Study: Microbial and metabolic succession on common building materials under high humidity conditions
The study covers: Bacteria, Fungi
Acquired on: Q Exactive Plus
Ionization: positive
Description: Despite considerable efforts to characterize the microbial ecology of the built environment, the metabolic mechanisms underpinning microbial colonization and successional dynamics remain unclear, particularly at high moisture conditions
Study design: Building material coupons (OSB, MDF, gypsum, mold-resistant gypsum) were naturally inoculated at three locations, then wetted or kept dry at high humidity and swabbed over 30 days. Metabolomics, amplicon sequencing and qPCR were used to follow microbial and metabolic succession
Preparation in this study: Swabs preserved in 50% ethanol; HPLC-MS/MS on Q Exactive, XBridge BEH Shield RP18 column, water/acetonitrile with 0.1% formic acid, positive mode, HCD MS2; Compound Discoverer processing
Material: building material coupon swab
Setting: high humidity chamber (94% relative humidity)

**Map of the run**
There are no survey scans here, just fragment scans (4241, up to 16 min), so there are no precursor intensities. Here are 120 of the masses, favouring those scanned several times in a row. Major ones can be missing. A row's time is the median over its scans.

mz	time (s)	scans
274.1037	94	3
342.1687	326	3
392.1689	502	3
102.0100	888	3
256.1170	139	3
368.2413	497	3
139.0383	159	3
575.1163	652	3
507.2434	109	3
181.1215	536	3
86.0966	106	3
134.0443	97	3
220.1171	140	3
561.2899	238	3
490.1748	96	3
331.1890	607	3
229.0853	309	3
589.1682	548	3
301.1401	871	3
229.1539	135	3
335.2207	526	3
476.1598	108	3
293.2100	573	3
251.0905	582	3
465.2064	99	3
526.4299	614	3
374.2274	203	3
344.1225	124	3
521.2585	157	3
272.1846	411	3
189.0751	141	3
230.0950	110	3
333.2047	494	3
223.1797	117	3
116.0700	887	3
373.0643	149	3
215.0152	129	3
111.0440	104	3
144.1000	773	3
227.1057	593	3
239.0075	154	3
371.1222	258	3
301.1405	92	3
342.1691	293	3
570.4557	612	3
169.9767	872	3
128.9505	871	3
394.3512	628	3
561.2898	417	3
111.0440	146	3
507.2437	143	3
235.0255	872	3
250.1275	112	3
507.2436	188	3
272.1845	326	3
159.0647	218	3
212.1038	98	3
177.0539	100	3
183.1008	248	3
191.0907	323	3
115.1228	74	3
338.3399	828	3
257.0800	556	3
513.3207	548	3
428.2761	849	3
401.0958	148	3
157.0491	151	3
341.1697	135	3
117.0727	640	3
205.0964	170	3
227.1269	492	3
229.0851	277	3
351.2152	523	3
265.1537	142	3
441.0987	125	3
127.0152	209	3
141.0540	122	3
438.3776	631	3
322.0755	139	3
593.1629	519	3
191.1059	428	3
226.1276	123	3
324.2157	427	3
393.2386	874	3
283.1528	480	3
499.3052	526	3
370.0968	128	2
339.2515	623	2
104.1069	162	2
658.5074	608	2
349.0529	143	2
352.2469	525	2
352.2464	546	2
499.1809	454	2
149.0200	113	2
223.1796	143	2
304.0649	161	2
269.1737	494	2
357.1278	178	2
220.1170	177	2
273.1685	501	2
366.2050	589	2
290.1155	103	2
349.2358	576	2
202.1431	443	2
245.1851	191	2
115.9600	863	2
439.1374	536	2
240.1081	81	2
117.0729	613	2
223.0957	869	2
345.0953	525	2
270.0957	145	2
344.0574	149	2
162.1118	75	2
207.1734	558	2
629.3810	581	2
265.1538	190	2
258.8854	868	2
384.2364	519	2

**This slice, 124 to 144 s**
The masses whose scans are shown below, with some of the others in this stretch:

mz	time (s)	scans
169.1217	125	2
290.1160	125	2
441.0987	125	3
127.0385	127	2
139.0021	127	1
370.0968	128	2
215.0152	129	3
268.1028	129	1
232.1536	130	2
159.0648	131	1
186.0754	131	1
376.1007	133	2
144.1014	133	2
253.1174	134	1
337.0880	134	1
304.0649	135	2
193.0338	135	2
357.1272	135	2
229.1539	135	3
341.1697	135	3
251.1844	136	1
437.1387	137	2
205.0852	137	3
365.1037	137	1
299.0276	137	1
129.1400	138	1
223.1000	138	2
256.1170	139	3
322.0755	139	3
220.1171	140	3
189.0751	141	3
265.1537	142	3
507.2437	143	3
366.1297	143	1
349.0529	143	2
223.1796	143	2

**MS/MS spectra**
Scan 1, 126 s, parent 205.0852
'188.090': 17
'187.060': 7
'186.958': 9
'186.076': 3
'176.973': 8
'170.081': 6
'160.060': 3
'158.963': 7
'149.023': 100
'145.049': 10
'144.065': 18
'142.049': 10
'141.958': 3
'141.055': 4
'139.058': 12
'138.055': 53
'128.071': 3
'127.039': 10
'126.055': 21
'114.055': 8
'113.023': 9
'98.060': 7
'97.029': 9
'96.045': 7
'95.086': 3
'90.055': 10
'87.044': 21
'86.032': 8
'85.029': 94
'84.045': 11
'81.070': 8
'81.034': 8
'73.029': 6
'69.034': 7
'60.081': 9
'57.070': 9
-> The ion is C12H13O3+.
Fragment ions:
57.070 C4H9+
69.034 C4H5O+
73.029 C3H5O2+
81.034 C5H5O+
81.070 C6H9+
85.029 C4H5O2+
87.044 C4H7O2+
97.029 C5H5O2+
113.023 C5H5O3+
127.039 C6H7O3+
149.023 C8H5O3+
Candidates for C12H14O4 [M+H-H2O]+, with the chance of each:
0.26 Monobutyl phthalate, CCCCOC(=O)c1ccccc1C(=O)O
0.06 Diethyl phthalate, CCOC(=O)c1ccccc1C(=O)OCC
0.68 not listed

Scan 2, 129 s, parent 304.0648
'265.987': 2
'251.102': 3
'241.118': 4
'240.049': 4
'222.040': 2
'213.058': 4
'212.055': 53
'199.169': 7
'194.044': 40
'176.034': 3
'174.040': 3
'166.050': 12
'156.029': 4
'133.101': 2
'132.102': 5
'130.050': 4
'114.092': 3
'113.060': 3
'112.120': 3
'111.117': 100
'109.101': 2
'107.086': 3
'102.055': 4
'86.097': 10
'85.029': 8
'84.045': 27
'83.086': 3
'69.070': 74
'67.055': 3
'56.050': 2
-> Tentative composition C11H14NO9+.
Fragment ions:
69.070 C5H9+
84.045 C4H6NO+
85.029 C4H5O2+
102.055 C4H8NO2+
130.050 C5H8NO3+
166.050 C8H8NO3+
194.044 C9H8NO4+
212.055 C9H10NO5+

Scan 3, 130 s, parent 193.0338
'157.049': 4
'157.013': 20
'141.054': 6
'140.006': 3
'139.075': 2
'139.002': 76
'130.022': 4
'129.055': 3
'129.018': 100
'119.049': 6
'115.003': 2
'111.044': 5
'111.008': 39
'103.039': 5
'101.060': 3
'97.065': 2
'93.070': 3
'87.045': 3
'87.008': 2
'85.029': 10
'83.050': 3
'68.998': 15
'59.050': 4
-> Level 2: Citric acid | C6H8O7 | [M+H]+ | O=C(O)CC(O)(CC(=O)O)C(=O)O. (Organic acids and derivatives / Carboxylic acids and derivatives).
Fragment ions:
68.998 C3HO2+
87.008 C3H3O3+
111.008 C5H3O3+
115.003 C4H3O4+
129.018 C5H5O4+
157.013 C6H5O5+

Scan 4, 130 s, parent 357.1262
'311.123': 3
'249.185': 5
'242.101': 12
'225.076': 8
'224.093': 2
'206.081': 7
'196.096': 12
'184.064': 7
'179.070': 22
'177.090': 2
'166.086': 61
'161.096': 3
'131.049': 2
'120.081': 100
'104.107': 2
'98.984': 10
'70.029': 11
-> Tentative composition C15H21N2O8+. This scan alone may not settle the call.
Fragment ions:
70.029 C3H4NO+
120.081 C8H10N+
166.086 C9H12NO2+
179.070 C10H11O3+
196.096 C10H14NO3+
206.081 C11H12NO3+
225.076 C11H13O5+

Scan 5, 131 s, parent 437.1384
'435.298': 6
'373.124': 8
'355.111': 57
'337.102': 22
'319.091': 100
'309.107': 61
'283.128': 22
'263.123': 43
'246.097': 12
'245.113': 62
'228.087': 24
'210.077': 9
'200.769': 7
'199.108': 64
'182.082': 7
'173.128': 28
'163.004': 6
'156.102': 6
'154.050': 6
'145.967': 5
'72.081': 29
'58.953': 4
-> [M+H]+ of C16H24N2O12; best candidate, uncertain: Rhizoferrin, O=C(O)CC(O)(CC(=O)NCCCCNC(=O)CC(O)(CC(=O)O)C(=O)O)C(=O)O. Class: Carboxylic acids and derivatives.
Fragment ions:
72.081 C4H10N+
154.050 C7H8NO3+
156.102 C8H14NO2+
173.128 C8H17N2O2+
199.108 C9H15N2O3+
210.077 C10H12NO4+
228.087 C10H14NO5+
245.113 C10H17N2O5+
246.097 C10H16NO6+
263.123 C10H19N2O6+
283.128 C13H19N2O5+
309.107 C14H17N2O6+
319.091 C15H15N2O6+
337.102 C15H17N2O7+
373.124 C15H21N2O9+
Candidates for C16H24N2O12 [M+H]+, with the chance of each:
0.53 Rhizoferrin, O=C(O)CC(O)(CC(=O)NCCCCNC(=O)CC(O)(CC(=O)O)C(=O)O)C(=O)O
0.10 O=C(CC(O)C(C(=O)O)C(=O)O)NCCCCNC(=O)CC(O)C(C(=O)O)C(=O)O
0.37 not listed

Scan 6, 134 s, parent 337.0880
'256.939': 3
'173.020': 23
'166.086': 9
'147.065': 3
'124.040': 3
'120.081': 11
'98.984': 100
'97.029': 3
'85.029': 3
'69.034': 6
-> By mass alone: 120.081 C8H10N+, 69.034 C4H5O+. No confident formula. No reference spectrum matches.

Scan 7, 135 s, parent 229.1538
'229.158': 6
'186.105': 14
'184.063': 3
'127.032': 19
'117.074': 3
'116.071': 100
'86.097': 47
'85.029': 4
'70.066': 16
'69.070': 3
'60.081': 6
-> Neutral formula C11H20N2O3 ([M+H]+); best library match H-Ile-Pro-OH, SMILES CCC(C)C(N)C(=O)N1CCCC1C(=O)O. Isomers are not excluded. Compound class: Organic acids and derivatives / Carboxylic acids and derivatives.
Fragment ions:
69.070 C5H9+
70.066 C4H8N+
86.097 C5H12N+
116.071 C5H10NO2+

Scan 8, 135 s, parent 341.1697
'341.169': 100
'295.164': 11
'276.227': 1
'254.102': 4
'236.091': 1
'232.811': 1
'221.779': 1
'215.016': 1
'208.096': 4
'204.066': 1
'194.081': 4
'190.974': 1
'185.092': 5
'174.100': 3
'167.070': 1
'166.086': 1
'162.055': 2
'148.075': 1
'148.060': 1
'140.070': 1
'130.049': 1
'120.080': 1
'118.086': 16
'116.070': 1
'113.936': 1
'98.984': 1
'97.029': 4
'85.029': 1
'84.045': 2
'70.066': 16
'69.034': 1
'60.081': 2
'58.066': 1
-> Likely formula C16H24N2O6 ([M+H]+, ion C16H25N2O6+). Class: Carboxylic acids and derivatives.
Fragment ions:
58.066 C3H8N+
60.081 C3H10N+
70.066 C4H8N+
84.045 C4H6NO+
85.029 C4H5O2+
97.029 C5H5O2+
116.070 C5H10NO2+
118.086 C5H12NO2+
120.080 C8H10N+
130.049 C5H8NO3+
140.070 C7H10NO2+
148.060 C5H10NO4+
148.075 C9H10NO+
162.055 C9H8NO2+
166.086 C9H12NO2+
167.070 C9H11O3+
185.092 C8H13N2O3+
194.081 C10H12NO3+
208.096 C11H14NO3+
236.091 C12H14NO4+
254.102 C12H16NO5+
295.164 C15H23N2O4+
341.169 C16H25N2O6+ precursor
Candidates for C16H24N2O6 [M+H]+, with the chance of each:
0.22 Miridesap, O=C(O)C1CCCN1C(=O)CCCCC(=O)N1CCCC1C(=O)O
0.78 not listed

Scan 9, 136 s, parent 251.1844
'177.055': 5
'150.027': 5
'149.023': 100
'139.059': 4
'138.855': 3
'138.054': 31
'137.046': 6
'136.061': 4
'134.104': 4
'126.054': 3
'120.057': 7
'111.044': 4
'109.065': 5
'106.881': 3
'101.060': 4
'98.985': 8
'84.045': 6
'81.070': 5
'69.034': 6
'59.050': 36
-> By mass alone: 137.046 C5H5N4O+, 84.045 C4H6NO+, 81.070 C6H9+, 59.050 C3H7O+. No confident formula. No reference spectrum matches.

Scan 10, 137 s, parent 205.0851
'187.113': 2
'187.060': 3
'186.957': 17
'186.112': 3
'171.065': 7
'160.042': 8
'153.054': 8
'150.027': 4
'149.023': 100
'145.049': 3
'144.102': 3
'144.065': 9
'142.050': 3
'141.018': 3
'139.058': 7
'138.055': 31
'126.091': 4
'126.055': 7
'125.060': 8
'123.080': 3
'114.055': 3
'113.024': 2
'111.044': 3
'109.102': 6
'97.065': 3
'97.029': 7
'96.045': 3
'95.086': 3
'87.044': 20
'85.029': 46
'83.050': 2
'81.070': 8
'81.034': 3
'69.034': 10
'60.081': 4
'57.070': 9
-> The ion is C12H13O3+.
Fragment ions:
57.070 C4H9+
69.034 C4H5O+
81.070 C6H9+
85.029 C4H5O2+
87.044 C4H7O2+
97.029 C5H5O2+
125.060 C7H9O2+
149.023 C8H5O3+
153.054 C8H9O3+
Candidates for C12H14O4 [M+H-H2O]+, with the chance of each:
0.26 Monobutyl phthalate, CCCCOC(=O)c1ccccc1C(=O)O
0.06 Diethyl phthalate, CCOC(=O)c1ccccc1C(=O)OCC
0.68 not listed

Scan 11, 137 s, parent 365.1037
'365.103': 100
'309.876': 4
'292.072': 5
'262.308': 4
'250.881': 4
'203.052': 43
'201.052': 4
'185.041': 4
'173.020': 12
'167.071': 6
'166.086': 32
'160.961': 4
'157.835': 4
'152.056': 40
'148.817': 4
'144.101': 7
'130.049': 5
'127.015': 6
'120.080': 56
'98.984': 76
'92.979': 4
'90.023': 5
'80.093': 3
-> Losses from the precursor: C6H10O5 to 203.052. By mass alone: 167.071 C9H11O3+, 130.049 C5H8NO3+, 120.080 C8H10N+. Commonly read as 120.080 (phenylalanine immonium), though other structures fit. No confident formula. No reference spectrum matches.

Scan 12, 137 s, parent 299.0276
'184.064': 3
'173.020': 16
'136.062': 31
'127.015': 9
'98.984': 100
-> By mass alone: 136.062 C5H6N5+. Commonly read as 136.062 (protonated adenine), though other structures fit. Candidate ion formulas, none certain: C9H8ClN6O4+ 0.18. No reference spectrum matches.

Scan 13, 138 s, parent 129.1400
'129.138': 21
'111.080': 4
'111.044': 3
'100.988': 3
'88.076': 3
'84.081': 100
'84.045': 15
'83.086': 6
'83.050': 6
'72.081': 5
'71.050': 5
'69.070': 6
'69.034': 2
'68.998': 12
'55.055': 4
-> Likely formula C7H16N2 ([M+H]+, ion C7H17N2+).
Fragment ions:
55.055 C4H7+
69.070 C5H9+
72.081 C4H10N+
83.086 C6H11+
84.081 C5H10N+
129.138 C7H17N2+ precursor

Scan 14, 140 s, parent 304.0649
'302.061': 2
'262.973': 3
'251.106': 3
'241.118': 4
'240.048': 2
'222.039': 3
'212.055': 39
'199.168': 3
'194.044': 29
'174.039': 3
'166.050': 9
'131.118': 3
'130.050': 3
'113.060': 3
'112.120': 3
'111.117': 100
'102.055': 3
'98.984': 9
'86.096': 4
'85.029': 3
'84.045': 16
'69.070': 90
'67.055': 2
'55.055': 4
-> Tentative composition C11H14NO9+.
Fragment ions:
69.070 C5H9+
84.045 C4H6NO+
166.050 C8H8NO3+
194.044 C9H8NO4+
212.055 C9H10NO5+

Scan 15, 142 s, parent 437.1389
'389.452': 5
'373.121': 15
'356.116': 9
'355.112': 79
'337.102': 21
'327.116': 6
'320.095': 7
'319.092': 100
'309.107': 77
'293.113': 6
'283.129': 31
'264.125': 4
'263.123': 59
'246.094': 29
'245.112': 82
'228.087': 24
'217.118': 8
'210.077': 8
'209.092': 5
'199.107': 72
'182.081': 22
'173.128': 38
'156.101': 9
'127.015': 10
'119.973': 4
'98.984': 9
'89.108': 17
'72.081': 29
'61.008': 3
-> [M+H]+ of C16H24N2O12; best candidate, uncertain: Rhizoferrin, O=C(O)CC(O)(CC(=O)NCCCCNC(=O)CC(O)(CC(=O)O)C(=O)O)C(=O)O. Class: Carboxylic acids and derivatives.
Fragment ions:
72.081 C4H10N+
89.108 C4H13N2+
156.101 C8H14NO2+
173.128 C8H17N2O2+
182.081 C9H12NO3+
199.107 C9H15N2O3+
209.092 C10H13N2O3+
210.077 C10H12NO4+
217.118 C9H17N2O4+
245.112 C10H17N2O5+
263.123 C10H19N2O6+
283.129 C13H19N2O5+
293.113 C14H17N2O5+
309.107 C14H17N2O6+
319.092 C15H15N2O6+
337.102 C15H17N2O7+
355.112 C15H19N2O8+
Candidates for C16H24N2O12 [M+H]+, with the chance of each:
0.53 Rhizoferrin, O=C(O)CC(O)(CC(=O)NCCCCNC(=O)CC(O)(CC(=O)O)C(=O)O)C(=O)O
0.10 O=C(CC(O)C(C(=O)O)C(=O)O)NCCCCNC(=O)CC(O)C(C(=O)O)C(=O)O
0.37 not listed

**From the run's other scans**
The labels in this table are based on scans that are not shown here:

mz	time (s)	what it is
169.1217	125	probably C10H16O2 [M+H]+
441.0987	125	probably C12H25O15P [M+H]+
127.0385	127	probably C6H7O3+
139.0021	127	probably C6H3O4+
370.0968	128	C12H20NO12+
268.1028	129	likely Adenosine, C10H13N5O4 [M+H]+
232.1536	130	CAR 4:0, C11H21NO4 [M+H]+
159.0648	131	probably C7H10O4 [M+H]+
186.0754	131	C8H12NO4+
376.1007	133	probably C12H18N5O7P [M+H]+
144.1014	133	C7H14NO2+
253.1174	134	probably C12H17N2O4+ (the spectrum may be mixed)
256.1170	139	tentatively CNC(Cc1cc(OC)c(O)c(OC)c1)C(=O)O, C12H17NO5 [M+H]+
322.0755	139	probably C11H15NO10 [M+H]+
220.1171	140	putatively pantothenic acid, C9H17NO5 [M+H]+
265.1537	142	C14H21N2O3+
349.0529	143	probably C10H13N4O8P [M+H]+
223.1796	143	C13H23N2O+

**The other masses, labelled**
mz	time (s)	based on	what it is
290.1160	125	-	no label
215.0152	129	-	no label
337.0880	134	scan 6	no label
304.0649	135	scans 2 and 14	tentatively C11H14NO9+
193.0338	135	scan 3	putatively Citric acid, C6H8O7 [M+H]+
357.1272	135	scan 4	tentatively C15H21N2O8+
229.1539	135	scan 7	putatively H-Ile-Pro-OH or an isomer, C11H20N2O3 [M+H]+
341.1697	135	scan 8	probably C16H24N2O6 [M+H]+
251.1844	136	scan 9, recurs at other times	no label (perhaps background, or a peak's tail)
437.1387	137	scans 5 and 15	tentatively Rhizoferrin, C16H24N2O12 [M+H]+
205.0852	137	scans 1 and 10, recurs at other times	C12H13O3+ (perhaps background, or a peak's tail)
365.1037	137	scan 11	no label
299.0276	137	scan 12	no label
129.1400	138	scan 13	probably C7H16N2 [M+H]+
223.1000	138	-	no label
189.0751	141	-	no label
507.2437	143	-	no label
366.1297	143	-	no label